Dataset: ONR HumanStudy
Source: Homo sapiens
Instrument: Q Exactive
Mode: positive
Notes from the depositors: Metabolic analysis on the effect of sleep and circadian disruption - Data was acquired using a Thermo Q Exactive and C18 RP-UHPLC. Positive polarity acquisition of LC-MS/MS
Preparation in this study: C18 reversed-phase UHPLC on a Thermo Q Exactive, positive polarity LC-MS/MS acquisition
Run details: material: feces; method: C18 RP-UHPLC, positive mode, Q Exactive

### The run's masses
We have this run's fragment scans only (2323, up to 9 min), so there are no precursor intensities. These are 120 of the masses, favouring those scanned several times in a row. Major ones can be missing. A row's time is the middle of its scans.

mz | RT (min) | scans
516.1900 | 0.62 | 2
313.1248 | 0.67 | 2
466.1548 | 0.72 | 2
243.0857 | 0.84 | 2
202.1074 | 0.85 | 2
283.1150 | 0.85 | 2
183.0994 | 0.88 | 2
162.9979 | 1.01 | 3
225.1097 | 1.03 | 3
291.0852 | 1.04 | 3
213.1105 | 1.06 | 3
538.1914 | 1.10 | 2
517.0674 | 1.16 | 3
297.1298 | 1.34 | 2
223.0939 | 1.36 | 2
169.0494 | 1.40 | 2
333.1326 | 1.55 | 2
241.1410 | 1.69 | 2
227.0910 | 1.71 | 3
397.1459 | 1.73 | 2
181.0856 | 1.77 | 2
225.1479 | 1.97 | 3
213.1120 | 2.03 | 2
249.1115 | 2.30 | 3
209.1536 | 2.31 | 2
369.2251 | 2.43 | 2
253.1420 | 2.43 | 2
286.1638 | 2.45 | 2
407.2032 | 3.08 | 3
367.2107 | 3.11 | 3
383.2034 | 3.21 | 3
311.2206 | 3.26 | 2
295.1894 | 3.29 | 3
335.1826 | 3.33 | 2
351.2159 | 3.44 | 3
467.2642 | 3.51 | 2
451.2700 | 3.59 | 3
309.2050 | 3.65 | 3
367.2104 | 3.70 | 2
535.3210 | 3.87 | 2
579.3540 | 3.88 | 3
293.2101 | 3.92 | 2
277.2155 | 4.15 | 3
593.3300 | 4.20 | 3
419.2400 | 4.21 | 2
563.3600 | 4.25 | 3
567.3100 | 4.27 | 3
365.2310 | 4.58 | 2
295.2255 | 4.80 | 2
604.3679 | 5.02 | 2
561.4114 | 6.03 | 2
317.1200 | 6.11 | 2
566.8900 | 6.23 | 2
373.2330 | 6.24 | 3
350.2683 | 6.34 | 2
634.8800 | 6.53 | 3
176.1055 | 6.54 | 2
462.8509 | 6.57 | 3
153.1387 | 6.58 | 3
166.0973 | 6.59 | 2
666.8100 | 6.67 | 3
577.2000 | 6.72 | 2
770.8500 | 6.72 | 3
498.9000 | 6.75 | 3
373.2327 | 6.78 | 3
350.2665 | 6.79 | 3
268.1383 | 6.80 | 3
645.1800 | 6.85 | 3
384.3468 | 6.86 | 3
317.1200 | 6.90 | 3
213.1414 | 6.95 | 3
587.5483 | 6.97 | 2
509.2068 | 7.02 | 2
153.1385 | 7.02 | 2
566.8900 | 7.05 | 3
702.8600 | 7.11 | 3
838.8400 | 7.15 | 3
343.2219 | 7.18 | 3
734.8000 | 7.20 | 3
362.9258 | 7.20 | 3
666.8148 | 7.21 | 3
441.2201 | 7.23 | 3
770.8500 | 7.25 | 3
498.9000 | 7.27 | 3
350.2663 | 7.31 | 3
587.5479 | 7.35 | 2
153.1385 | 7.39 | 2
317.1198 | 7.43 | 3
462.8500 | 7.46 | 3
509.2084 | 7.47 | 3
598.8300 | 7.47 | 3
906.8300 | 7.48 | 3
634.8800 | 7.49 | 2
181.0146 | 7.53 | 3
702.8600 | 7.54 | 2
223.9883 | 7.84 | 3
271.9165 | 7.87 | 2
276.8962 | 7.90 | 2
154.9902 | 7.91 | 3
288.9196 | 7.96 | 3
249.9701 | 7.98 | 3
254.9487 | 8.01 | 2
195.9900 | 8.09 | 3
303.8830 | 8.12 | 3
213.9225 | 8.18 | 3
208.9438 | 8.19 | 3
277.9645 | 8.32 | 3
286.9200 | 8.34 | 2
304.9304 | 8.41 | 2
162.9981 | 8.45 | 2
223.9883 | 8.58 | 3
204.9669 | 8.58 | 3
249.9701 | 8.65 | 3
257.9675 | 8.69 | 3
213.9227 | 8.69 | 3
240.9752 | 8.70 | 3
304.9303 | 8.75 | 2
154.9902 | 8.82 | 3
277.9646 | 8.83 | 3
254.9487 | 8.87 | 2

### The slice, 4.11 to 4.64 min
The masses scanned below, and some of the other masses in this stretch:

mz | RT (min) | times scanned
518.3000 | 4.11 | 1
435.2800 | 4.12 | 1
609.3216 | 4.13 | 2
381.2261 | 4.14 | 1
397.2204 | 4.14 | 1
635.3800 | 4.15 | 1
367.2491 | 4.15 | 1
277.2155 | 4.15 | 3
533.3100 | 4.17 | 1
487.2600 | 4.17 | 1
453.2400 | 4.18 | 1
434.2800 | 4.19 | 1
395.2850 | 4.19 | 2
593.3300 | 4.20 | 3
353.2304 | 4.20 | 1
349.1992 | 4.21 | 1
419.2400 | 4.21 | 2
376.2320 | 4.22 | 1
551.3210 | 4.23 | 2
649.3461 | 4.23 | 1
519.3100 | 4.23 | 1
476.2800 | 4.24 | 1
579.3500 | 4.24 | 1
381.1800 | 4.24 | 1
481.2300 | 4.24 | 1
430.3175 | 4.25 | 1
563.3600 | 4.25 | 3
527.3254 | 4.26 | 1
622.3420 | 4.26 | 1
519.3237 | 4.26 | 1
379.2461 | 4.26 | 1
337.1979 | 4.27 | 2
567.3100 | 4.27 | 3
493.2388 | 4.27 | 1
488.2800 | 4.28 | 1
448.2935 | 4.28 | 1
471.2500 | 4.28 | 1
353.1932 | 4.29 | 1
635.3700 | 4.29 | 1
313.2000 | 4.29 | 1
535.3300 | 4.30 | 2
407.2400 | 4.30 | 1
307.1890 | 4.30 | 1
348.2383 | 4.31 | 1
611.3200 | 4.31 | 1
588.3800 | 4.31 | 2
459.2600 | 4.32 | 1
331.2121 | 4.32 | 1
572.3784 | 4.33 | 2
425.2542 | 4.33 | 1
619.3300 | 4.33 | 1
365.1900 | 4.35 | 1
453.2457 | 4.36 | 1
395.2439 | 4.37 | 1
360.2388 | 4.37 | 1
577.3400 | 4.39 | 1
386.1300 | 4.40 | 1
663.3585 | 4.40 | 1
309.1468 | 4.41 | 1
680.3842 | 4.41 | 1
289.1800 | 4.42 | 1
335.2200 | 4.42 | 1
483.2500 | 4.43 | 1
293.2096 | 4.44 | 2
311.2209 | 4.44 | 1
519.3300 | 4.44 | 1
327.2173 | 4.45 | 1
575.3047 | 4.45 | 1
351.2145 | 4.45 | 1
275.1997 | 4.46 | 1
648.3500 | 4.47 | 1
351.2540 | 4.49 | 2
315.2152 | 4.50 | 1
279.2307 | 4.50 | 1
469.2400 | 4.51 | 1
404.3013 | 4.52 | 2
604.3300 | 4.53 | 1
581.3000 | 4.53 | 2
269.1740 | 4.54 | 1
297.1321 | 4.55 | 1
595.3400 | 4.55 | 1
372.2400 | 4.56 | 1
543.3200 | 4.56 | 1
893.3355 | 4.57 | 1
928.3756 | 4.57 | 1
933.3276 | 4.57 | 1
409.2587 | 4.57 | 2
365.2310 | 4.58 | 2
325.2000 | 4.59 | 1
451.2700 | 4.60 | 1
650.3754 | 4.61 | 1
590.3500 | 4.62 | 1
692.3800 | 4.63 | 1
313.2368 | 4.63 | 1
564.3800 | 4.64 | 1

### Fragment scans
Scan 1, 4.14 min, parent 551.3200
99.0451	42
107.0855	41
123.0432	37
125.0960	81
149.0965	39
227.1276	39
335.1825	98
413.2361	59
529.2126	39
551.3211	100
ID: Low-mass fragments fit 107.0855 C8H11+, 99.0451 C5H7O2+.

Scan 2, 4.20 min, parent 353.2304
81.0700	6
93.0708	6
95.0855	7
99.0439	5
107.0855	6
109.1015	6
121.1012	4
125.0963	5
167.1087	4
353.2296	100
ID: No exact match. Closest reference: Sterebin A, CC(=O)C=CC1C(C)(O)C(O)C(O)C2C(C)(C)CCCC21C ([M+H]+ 311.2217), shifted by +42.0106 (+C2H2O). So [M+H]+ of C20H32O5. The link is tentative.
Fragment ions:
m/z 81.0700 C6H9+
m/z 93.0708 C7H9+
m/z 95.0855 C7H11+
m/z 99.0439 C5H7O2+
m/z 107.0855 C8H11+
m/z 109.1015 C8H13+
m/z 353.2296 C20H33O5+ precursor

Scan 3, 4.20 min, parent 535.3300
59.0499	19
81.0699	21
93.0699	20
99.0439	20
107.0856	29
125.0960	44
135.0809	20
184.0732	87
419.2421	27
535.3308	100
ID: Low-mass fragments fit 107.0856 C8H11+, 93.0699 C7H9+, 81.0699 C6H9+, 59.0499 C3H7O+.

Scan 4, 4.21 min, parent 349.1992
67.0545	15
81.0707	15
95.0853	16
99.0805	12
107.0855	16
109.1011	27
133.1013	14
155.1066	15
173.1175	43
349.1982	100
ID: Tentative composition C18H30NaO5+. (p = 0.67).
Fragment ions:
m/z 67.0545 C5H7+
m/z 81.0707 C6H9+
m/z 95.0853 C7H11+
m/z 99.0805 C6H11O+
m/z 107.0855 C8H11+
m/z 109.1011 C8H13+
m/z 133.1013 C10H13+
m/z 155.1066 C9H15O2+
m/z 173.1175 C9H17O3+
m/z 349.1982 C18H30NaO5+ precursor

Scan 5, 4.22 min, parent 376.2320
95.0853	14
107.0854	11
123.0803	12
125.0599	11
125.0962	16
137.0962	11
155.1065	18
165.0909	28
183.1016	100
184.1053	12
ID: Candidate ion formulas, none certain: C18H34NO7+, score 0.41. Low-mass fragments fit 107.0854 C8H11+.

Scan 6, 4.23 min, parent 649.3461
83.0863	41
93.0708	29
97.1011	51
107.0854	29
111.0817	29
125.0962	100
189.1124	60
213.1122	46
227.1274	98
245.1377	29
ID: Low-mass fragments fit 111.0817 C7H11O+, 107.0854 C8H11+, 97.1011 C7H13+, 93.0708 C7H9+, 83.0863 C6H11+.

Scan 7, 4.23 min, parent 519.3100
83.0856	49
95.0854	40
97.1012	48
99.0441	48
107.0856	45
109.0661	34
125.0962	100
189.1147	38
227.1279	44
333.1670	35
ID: Low-mass fragments fit 109.0661 C7H9O+, 107.0856 C8H11+, 97.1012 C7H13+, 95.0854 C7H11+, 83.0856 C6H11+.

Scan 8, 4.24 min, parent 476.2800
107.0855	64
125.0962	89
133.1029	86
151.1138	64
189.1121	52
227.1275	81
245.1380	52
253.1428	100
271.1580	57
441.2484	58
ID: Ion formula C23H42NO9+; adduct and structure open. A better scan would help confirm this. (p = 0.95).
Fragment ions:
m/z 107.0855 C8H11+
m/z 189.1121 C9H17O4+
m/z 227.1275 C12H19O4+
m/z 245.1380 C12H21O5+
m/z 253.1428 C14H21O4+
m/z 441.2484 C23H37O8+ (loss of H2O + NH3)

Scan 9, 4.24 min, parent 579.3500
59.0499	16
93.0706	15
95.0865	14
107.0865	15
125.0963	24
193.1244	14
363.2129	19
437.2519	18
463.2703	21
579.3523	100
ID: Low-mass fragments fit 107.0865 C8H11+, 95.0865 C7H11+, 93.0706 C7H9+, 59.0499 C3H7O+.

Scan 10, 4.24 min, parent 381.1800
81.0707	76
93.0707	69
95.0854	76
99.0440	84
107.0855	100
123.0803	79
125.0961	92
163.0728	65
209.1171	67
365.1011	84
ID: Candidate ion formulas, none certain: C22H25N2O4+, score 0.46. Low-mass fragments fit 107.0855 C8H11+, 95.0854 C7H11+, 93.0707 C7H9+, 81.0707 C6H9+.

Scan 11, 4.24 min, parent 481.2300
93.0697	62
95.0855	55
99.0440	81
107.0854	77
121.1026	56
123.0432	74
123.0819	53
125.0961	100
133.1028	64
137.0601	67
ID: Low-mass fragments fit 107.0854 C8H11+, 95.0855 C7H11+, 93.0697 C7H9+.

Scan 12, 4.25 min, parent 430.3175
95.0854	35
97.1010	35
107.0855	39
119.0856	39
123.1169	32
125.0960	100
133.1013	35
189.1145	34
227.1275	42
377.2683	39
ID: Tentative composition C23H44NO6+. A better scan would help confirm this. (p = 0.79).
Fragment ions:
m/z 95.0854 C7H11+
m/z 97.1010 C7H13+
m/z 107.0855 C8H11+
m/z 119.0856 C9H11+
m/z 123.1169 C9H15+
m/z 133.1013 C10H13+
m/z 227.1275 C12H19O4+
m/z 377.2683 C23H37O4+ (loss of 2 H2O + NH3)

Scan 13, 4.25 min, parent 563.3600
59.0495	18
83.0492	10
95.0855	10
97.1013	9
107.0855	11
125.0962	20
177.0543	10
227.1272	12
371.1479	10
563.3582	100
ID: Candidate ion formulas, none certain: C32H51O8+, score 0.10. Low-mass fragments fit 107.0855 C8H11+, 97.1013 C7H13+, 95.0855 C7H11+, 59.0495 C3H7O+.

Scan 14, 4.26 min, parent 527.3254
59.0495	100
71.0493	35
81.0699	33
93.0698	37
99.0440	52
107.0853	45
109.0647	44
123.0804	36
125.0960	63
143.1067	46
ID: C28H47O9+; most likely C28H46O9 as [M+H]+. No structure assigned. (p = 0.80).
Fragment ions:
m/z 59.0495 C3H7O+
m/z 71.0493 C4H7O+
m/z 81.0699 C6H9+
m/z 93.0698 C7H9+
m/z 99.0440 C5H7O2+
m/z 107.0853 C8H11+
m/z 109.0647 C7H9O+
m/z 143.1067 C8H15O2+

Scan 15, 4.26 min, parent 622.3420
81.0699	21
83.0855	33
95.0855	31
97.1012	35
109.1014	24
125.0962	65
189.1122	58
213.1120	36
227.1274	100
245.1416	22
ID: Low-mass fragments fit 109.1014 C8H13+, 97.1012 C7H13+, 95.0855 C7H11+, 83.0855 C6H11+, 81.0699 C6H9+.

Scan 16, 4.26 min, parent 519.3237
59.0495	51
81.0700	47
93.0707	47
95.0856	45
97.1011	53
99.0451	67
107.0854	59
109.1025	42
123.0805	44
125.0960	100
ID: Candidate ion formulas, none certain: C29H47N2O4S+, score 0.20. Low-mass fragments fit 109.1025 C8H13+, 107.0854 C8H11+, 99.0451 C5H7O2+, 97.1011 C7H13+, 95.0856 C7H11+, 93.0707 C7H9+, 81.0700 C6H9+, 59.0495 C3H7O+.

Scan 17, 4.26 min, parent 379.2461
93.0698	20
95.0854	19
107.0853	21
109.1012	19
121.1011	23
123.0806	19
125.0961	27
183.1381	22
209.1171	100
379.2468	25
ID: Ion formula C22H35O5+; adduct and structure open. (p = 1.00).
Fragment ions:
m/z 93.0698 C7H9+
m/z 95.0854 C7H11+
m/z 107.0853 C8H11+
m/z 109.1012 C8H13+
m/z 183.1381 C11H19O2+
m/z 209.1171 C12H17O3+
m/z 379.2468 C22H35O5+ precursor

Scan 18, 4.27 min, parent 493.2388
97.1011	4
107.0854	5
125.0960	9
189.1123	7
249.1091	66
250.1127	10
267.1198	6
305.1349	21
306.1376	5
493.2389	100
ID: C24H38NaO9+; most likely C24H38O9 as [M+Na]+. No structure assigned. (p = 0.86).
Fragment ions:
m/z 97.1011 C7H13+
m/z 107.0854 C8H11+
m/z 189.1123 C9H17O4+
m/z 249.1091 C12H18NaO4+
m/z 267.1198 C12H20NaO5+
m/z 305.1349 C15H22NaO5+
m/z 493.2389 C24H38NaO9+ precursor

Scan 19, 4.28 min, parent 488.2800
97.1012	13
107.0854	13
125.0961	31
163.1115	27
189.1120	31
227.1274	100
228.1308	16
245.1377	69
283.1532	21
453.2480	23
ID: Appears at about the same time as scan 18, and together they fit one molecule, C24H38O9, as [M+Na]+ there and [M+NH4]+ here. Going by this scan only: Low-mass fragments fit 107.0854 C8H11+, 97.1012 C7H13+.

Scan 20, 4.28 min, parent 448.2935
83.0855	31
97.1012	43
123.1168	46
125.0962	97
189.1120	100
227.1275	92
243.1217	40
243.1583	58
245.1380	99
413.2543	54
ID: Tentative composition C22H42NO8+.
Fragment ions:
m/z 83.0855 C6H11+
m/z 97.1012 C7H13+
m/z 123.1168 C9H15+
m/z 189.1120 C9H17O4+
m/z 227.1275 C12H19O4+
m/z 243.1217 C12H19O5+
m/z 243.1583 C13H23O4+
m/z 245.1380 C12H21O5+
m/z 413.2543 C22H37O7+ (loss of H2O + NH3)

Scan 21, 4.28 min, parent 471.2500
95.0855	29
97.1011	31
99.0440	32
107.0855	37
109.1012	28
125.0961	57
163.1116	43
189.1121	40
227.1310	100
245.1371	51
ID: Low-mass fragments fit 109.1012 C8H13+, 107.0855 C8H11+, 97.1011 C7H13+, 95.0855 C7H11+.

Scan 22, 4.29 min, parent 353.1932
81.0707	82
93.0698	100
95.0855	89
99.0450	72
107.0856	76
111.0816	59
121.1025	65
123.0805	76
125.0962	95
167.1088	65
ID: C19H29O6+; most likely C19H28O6 as [M+H]+. No structure assigned. A better scan would help confirm this. (p = 0.72).
Fragment ions:
m/z 81.0707 C6H9+
m/z 93.0698 C7H9+
m/z 95.0855 C7H11+
m/z 99.0450 C5H7O2+
m/z 107.0856 C8H11+
m/z 111.0816 C7H11O+

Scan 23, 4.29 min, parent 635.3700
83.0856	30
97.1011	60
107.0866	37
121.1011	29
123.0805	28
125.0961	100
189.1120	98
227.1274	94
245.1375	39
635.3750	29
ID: Candidate ion formulas, none certain: C35H56O8P+, score 0.13. Low-mass fragments fit 107.0866 C8H11+, 97.1011 C7H13+, 83.0856 C6H11+.

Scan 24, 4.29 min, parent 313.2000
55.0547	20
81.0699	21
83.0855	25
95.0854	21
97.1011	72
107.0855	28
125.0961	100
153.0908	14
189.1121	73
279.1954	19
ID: Tentative composition C17H29O5+. (p = 0.88).
Fragment ions:
m/z 55.0547 C4H7+
m/z 81.0699 C6H9+
m/z 83.0855 C6H11+
m/z 95.0854 C7H11+
m/z 97.1011 C7H13+
m/z 107.0855 C8H11+
m/z 153.0908 C9H13O2+
m/z 189.1121 C9H17O4+

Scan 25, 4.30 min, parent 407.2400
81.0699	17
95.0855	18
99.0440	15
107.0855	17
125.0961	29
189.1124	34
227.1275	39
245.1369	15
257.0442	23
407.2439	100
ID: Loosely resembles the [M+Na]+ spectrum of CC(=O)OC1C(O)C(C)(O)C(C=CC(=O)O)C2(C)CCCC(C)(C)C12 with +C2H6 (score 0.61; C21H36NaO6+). Candidate ion formulas, none certain: C23H35O6+, score 0.22. Low-mass fragments fit 107.0855 C8H11+, 95.0855 C7H11+, 81.0699 C6H9+.

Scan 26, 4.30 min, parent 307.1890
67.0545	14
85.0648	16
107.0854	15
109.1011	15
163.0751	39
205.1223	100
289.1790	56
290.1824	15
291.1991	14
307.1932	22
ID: Tentatively the lipid FA 18:5;O2 (C18H26O4, [M+H]+). (p = 0.67).
Fragment ions:
m/z 67.0545 C5H7+
m/z 85.0648 C5H9O+
m/z 107.0854 C8H11+
m/z 109.1011 C8H13+
m/z 163.0751 C10H11O2+
m/z 205.1223 C13H17O2+
m/z 289.1790 C18H25O3+ (loss of H2O)
m/z 307.1932 C18H27O4+ precursor

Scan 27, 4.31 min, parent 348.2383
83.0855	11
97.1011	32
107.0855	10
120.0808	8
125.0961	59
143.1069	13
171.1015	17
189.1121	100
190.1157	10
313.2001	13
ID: C17H34NO6+; most likely C17H30O6 as [M+NH4]+. No structure assigned. (p = 0.94).
Fragment ions:
m/z 83.0855 C6H11+
m/z 97.1011 C7H13+
m/z 107.0855 C8H11+
m/z 143.1069 C8H15O2+
m/z 171.1015 C9H15O3+
m/z 189.1121 C9H17O4+
m/z 313.2001 C17H29O5+ (loss of H2O + NH3)

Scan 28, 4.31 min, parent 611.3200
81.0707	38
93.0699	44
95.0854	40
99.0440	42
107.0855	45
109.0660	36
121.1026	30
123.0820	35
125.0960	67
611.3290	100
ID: Low-mass fragments fit 109.0660 C7H9O+, 107.0855 C8H11+, 95.0854 C7H11+, 93.0699 C7H9+, 81.0707 C6H9+.

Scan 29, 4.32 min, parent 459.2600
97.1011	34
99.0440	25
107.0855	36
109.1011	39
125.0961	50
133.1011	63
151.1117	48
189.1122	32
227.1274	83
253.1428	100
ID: Ion formula C23H39O9+; adduct and structure open. (p = 0.96).
Fragment ions:
m/z 97.1011 C7H13+
m/z 99.0440 C5H7O2+
m/z 107.0855 C8H11+
m/z 109.1011 C8H13+
m/z 133.1011 C10H13+
m/z 151.1117 C10H15O+
m/z 189.1122 C9H17O4+
m/z 227.1274 C12H19O4+
m/z 253.1428 C14H21O4+

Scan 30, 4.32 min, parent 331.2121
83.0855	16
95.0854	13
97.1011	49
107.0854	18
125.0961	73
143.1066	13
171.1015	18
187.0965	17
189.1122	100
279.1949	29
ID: Comes out with scan 27, and the two masses fit one molecule, C17H30O6, as [M+NH4]+ there and [M+H]+ here. The ion is then C17H31O6+.
Fragment ions:
m/z 83.0855 C6H11+
m/z 95.0854 C7H11+
m/z 97.1011 C7H13+
m/z 107.0854 C8H11+
m/z 143.1066 C8H15O2+
m/z 171.1015 C9H15O3+
m/z 187.0965 C9H15O4+
m/z 189.1122 C9H17O4+
Candidates for C17H30O6 [M+H]+, with the chance of each:
O=C(O)CCCCCCCOC(=O)CCCCCCCC(=O)O (in silico), p=0.10
not listed, p=0.90

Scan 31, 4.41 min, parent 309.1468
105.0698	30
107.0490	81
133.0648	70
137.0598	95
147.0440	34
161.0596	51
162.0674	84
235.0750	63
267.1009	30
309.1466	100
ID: Ion formula C20H21O3+; adduct and structure open. (p = 0.98).
Fragment ions:
m/z 105.0698 C8H9+
m/z 107.0490 C7H7O+
m/z 133.0648 C9H9O+
m/z 137.0598 C8H9O2+
m/z 147.0440 C9H7O2+
m/z 161.0596 C10H9O2+
m/z 235.0750 C16H11O2+ (loss of C4H10O)
m/z 267.1009 C17H15O3+ (loss of C3H6)
m/z 309.1466 C20H21O3+ precursor

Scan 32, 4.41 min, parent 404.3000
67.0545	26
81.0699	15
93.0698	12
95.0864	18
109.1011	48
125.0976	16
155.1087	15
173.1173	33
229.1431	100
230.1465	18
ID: C21H42NO6+; most likely C21H38O6 as [M+NH4]+. No structure assigned. (p = 0.96).
Fragment ions:
m/z 67.0545 C5H7+
m/z 81.0699 C6H9+
m/z 93.0698 C7H9+
m/z 95.0864 C7H11+
m/z 109.1011 C8H13+
m/z 173.1173 C9H17O3+
m/z 229.1431 C12H21O4+

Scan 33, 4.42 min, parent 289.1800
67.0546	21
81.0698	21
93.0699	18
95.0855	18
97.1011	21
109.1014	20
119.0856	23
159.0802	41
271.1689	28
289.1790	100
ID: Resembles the [M+H-H2O]+ spectrum of FA 18:3;O2 (m/z 293.2111); the precursor differs by -H4. Ion formula C18H25O3+. The link is tentative.
Fragment ions:
m/z 67.0546 C5H7+
m/z 81.0698 C6H9+
m/z 93.0699 C7H9+
m/z 95.0855 C7H11+
m/z 97.1011 C7H13+
m/z 109.1014 C8H13+
m/z 119.0856 C9H11+
m/z 159.0802 C11H11O+
m/z 271.1689 C18H23O2+ (loss of H2O)
m/z 289.1790 C18H25O3+ precursor

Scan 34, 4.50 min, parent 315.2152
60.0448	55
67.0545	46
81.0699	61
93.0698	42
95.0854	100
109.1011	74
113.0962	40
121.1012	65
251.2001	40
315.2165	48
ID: Ion formula C17H31O5+; adduct and structure open. (p = 1.00).
Fragment ions:
m/z 67.0545 C5H7+
m/z 81.0699 C6H9+
m/z 93.0698 C7H9+
m/z 95.0854 C7H11+
m/z 109.1011 C8H13+
m/z 113.0962 C7H13O+
m/z 251.2001 C16H27O2+ (loss of CH2O2 + H2O)
m/z 315.2165 C17H31O5+ precursor

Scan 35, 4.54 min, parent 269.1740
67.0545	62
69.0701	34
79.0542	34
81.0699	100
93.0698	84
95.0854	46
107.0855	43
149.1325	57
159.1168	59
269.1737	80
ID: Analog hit: Dodecanedioic acid | O=C(O)CCCCCCCCCCC(=O)O | [M+H-H2O]+ | delta +56.0262 | +C3H4O. Ion formula C15H25O4+. The formula is firmer than the structure.
Fragment ions:
m/z 67.0545 C5H7+
m/z 69.0701 C5H9+
m/z 79.0542 C6H7+
m/z 81.0699 C6H9+
m/z 93.0698 C7H9+
m/z 95.0854 C7H11+
m/z 107.0855 C8H11+
m/z 149.1325 C11H17+
m/z 159.1168 C12H15+
m/z 269.1737 C15H25O4+ precursor

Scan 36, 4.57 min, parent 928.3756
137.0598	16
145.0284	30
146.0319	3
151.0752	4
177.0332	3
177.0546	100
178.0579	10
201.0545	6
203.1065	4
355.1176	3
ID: C50H58NO16+; most likely C50H54O16 as [M+NH4]+. No structure assigned. (p = 0.97).
Fragment ions:
m/z 137.0598 C8H9O2+
m/z 145.0284 C9H5O2+
m/z 177.0546 C10H9O3+
m/z 201.0545 C12H9O3+

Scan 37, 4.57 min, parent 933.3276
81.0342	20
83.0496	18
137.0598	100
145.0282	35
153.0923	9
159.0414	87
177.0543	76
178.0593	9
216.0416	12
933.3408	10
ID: Elutes with scan 36, and the two masses fit one molecule, C50H54O16, as [M+NH4]+ there and [M+Na]+ here. So this ion is probably C50H54NaO16+.
Fragment ions:
m/z 81.0342 C5H5O+
m/z 83.0496 C5H7O+
m/z 137.0598 C8H9O2+
m/z 145.0282 C9H5O2+
m/z 153.0923 C9H13O2+
m/z 159.0414 C8H8NaO2+
m/z 177.0543 C10H9O3+
m/z 933.3408 C50H54NaO16+ precursor

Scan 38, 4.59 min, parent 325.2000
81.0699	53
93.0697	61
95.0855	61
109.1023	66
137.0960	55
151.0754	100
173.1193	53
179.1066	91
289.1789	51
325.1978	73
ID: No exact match. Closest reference: FA 18:3;O2 ([M+H-H2O]+ 293.2111), shifted by +31.9898 (+O2). Ion formula C18H29O5+. The formula is firmer than the structure.
Fragment ions:
m/z 81.0699 C6H9+
m/z 93.0697 C7H9+
m/z 95.0855 C7H11+
m/z 109.1023 C8H13+
m/z 137.0960 C9H13O+
m/z 151.0754 C9H11O2+
m/z 179.1066 C11H15O2+
m/z 325.1978 C18H29O5+ precursor

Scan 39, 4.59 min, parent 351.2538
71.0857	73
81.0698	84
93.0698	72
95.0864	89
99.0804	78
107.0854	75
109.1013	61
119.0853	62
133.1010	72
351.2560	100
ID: Comes out with scan 32, and the two masses fit one molecule, C21H38O6, as [M+NH4]+ there and [M+H-2H2O]+ here. That would make the ion C21H35O4+.
Fragment ions:
m/z 81.0698 C6H9+
m/z 93.0698 C7H9+
m/z 95.0864 C7H11+
m/z 107.0854 C8H11+
m/z 109.1013 C8H13+
m/z 119.0853 C9H11+
m/z 133.1010 C10H13+
m/z 351.2560 C21H35O4+ precursor

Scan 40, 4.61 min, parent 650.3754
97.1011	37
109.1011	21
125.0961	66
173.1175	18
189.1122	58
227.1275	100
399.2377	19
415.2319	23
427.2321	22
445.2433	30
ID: Tentative composition C31H56NO13+.
Fragment ions:
m/z 97.1011 C7H13+
m/z 109.1011 C8H13+
m/z 173.1175 C9H17O3+
m/z 189.1122 C9H17O4+
m/z 227.1275 C12H19O4+
m/z 399.2377 C21H35O7+
m/z 415.2319 C21H35O8+
m/z 427.2321 C22H35O8+
m/z 445.2433 C22H37O9+

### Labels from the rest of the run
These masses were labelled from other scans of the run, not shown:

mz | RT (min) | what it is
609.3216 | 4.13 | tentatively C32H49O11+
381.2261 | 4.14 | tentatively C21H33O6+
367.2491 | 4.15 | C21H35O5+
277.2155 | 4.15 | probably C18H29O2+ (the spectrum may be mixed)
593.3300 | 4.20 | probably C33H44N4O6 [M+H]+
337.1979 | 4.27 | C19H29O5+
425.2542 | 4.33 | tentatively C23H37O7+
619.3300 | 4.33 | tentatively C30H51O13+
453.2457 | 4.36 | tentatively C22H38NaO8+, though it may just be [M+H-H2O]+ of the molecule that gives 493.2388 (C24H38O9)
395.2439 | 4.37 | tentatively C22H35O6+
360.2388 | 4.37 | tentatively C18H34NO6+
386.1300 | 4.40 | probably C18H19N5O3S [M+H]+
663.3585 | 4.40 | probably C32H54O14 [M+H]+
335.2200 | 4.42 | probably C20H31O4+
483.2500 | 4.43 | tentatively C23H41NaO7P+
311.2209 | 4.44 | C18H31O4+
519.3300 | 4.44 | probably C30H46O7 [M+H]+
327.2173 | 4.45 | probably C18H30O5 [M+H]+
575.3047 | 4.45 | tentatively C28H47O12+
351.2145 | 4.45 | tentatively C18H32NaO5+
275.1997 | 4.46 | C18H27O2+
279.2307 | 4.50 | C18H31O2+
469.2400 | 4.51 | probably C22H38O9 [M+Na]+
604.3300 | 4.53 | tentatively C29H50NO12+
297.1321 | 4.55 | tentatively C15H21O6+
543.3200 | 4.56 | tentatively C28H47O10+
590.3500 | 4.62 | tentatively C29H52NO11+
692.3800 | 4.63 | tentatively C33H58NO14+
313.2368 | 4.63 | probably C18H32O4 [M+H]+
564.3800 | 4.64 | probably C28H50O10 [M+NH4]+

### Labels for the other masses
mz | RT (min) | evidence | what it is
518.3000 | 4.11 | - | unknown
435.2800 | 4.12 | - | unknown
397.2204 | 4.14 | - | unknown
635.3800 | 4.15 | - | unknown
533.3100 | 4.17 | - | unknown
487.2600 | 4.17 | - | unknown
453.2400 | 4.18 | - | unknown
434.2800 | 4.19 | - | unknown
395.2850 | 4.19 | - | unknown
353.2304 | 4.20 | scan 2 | probably C20H32O5 [M+H]+
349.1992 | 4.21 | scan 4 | tentatively C18H30NaO5+
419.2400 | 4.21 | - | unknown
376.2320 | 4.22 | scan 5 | unknown
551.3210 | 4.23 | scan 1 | unknown
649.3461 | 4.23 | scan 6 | unknown
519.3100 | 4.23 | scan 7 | unknown
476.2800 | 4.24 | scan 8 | probably C23H42NO9+
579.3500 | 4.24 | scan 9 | unknown
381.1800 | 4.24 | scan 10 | unknown
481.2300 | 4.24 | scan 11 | unknown
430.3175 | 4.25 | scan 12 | tentatively C23H44NO6+
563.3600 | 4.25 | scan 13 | unknown
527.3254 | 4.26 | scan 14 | probably C28H46O9 [M+H]+
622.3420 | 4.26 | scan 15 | unknown
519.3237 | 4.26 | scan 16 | unknown
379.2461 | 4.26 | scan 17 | C22H35O5+
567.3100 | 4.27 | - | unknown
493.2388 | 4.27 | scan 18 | probably C24H38O9 [M+Na]+
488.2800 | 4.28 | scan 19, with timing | probably [M+NH4]+ of the molecule that gives 493.2388 (C24H38O9)
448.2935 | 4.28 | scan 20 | tentatively C22H42NO8+
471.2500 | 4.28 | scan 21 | unknown
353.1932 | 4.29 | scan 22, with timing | probably C19H28O6 [M+H]+, though it may just be [M+Na]+ of the molecule that gives 331.2121 (C17H30O6)
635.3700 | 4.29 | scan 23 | unknown
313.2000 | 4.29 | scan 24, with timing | probably [M+H-H2O]+ of the molecule that gives 331.2121 (C17H30O6)
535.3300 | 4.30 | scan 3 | unknown
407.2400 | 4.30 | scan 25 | unknown
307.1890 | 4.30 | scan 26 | tentatively FA 18:5;O2, C18H26O4 [M+H]+
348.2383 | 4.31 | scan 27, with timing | probably [M+NH4]+ of the molecule that gives 331.2121 (C17H30O6)
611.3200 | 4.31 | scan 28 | unknown
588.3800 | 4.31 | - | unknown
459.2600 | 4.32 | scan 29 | C23H39O9+
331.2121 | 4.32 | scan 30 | probably C17H30O6 [M+H]+
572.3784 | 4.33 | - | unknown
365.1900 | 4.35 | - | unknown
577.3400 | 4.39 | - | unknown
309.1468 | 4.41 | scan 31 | C20H21O3+
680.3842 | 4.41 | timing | probably [M+NH4]+ of the molecule that gives 663.3585 (C32H54O14)
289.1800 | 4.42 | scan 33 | C18H25O3+
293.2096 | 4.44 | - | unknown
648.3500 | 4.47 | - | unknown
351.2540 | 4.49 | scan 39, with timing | probably [M+H-2H2O]+ of the molecule that gives 404.3013 (C21H38O6)
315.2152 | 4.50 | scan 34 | C17H31O5+
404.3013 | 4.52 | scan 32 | probably C21H38O6 [M+NH4]+
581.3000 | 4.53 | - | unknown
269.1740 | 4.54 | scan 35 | C15H25O4+
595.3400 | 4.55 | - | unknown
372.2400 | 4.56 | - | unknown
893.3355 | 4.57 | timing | probably [M+H-H2O]+ of the molecule that gives 928.3756 (C50H54O16)
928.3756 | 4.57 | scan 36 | probably C50H54O16 [M+NH4]+
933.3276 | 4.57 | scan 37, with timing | probably [M+Na]+ of the molecule that gives 928.3756 (C50H54O16)
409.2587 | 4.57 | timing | probably [M+Na]+ of the molecule that gives 404.3013 (C21H38O6)
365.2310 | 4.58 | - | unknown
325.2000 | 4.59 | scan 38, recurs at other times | C18H29O5+ (perhaps background, or a peak's tail)
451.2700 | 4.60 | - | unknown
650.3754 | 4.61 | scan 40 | tentatively C31H56NO13+

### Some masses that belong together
- At 4.27 min, 2 masses probably come from one molecule, C24H38O9: 493.2388 [M+Na]+ and 488.2800 [M+NH4]+.
- At 4.32 min, 3 masses probably come from one molecule, C17H30O6: 331.2121 [M+H]+, 348.2383 [M+NH4]+ and 313.2000 [M+H-H2O]+.
- At 4.40 min, 2 masses probably come from one molecule, C32H54O14: 663.3585 [M+H]+ and 680.3842 [M+NH4]+.
- At 4.52 min, 3 masses probably come from one molecule, C21H38O6: 404.3013 [M+NH4]+, 409.2587 [M+Na]+ and 351.2540 [M+H-2H2O]+.
- At 4.57 min, 3 masses probably come from one molecule, C50H54O16: 928.3756 [M+NH4]+, 933.3276 [M+Na]+ and 893.3355 [M+H-H2O]+.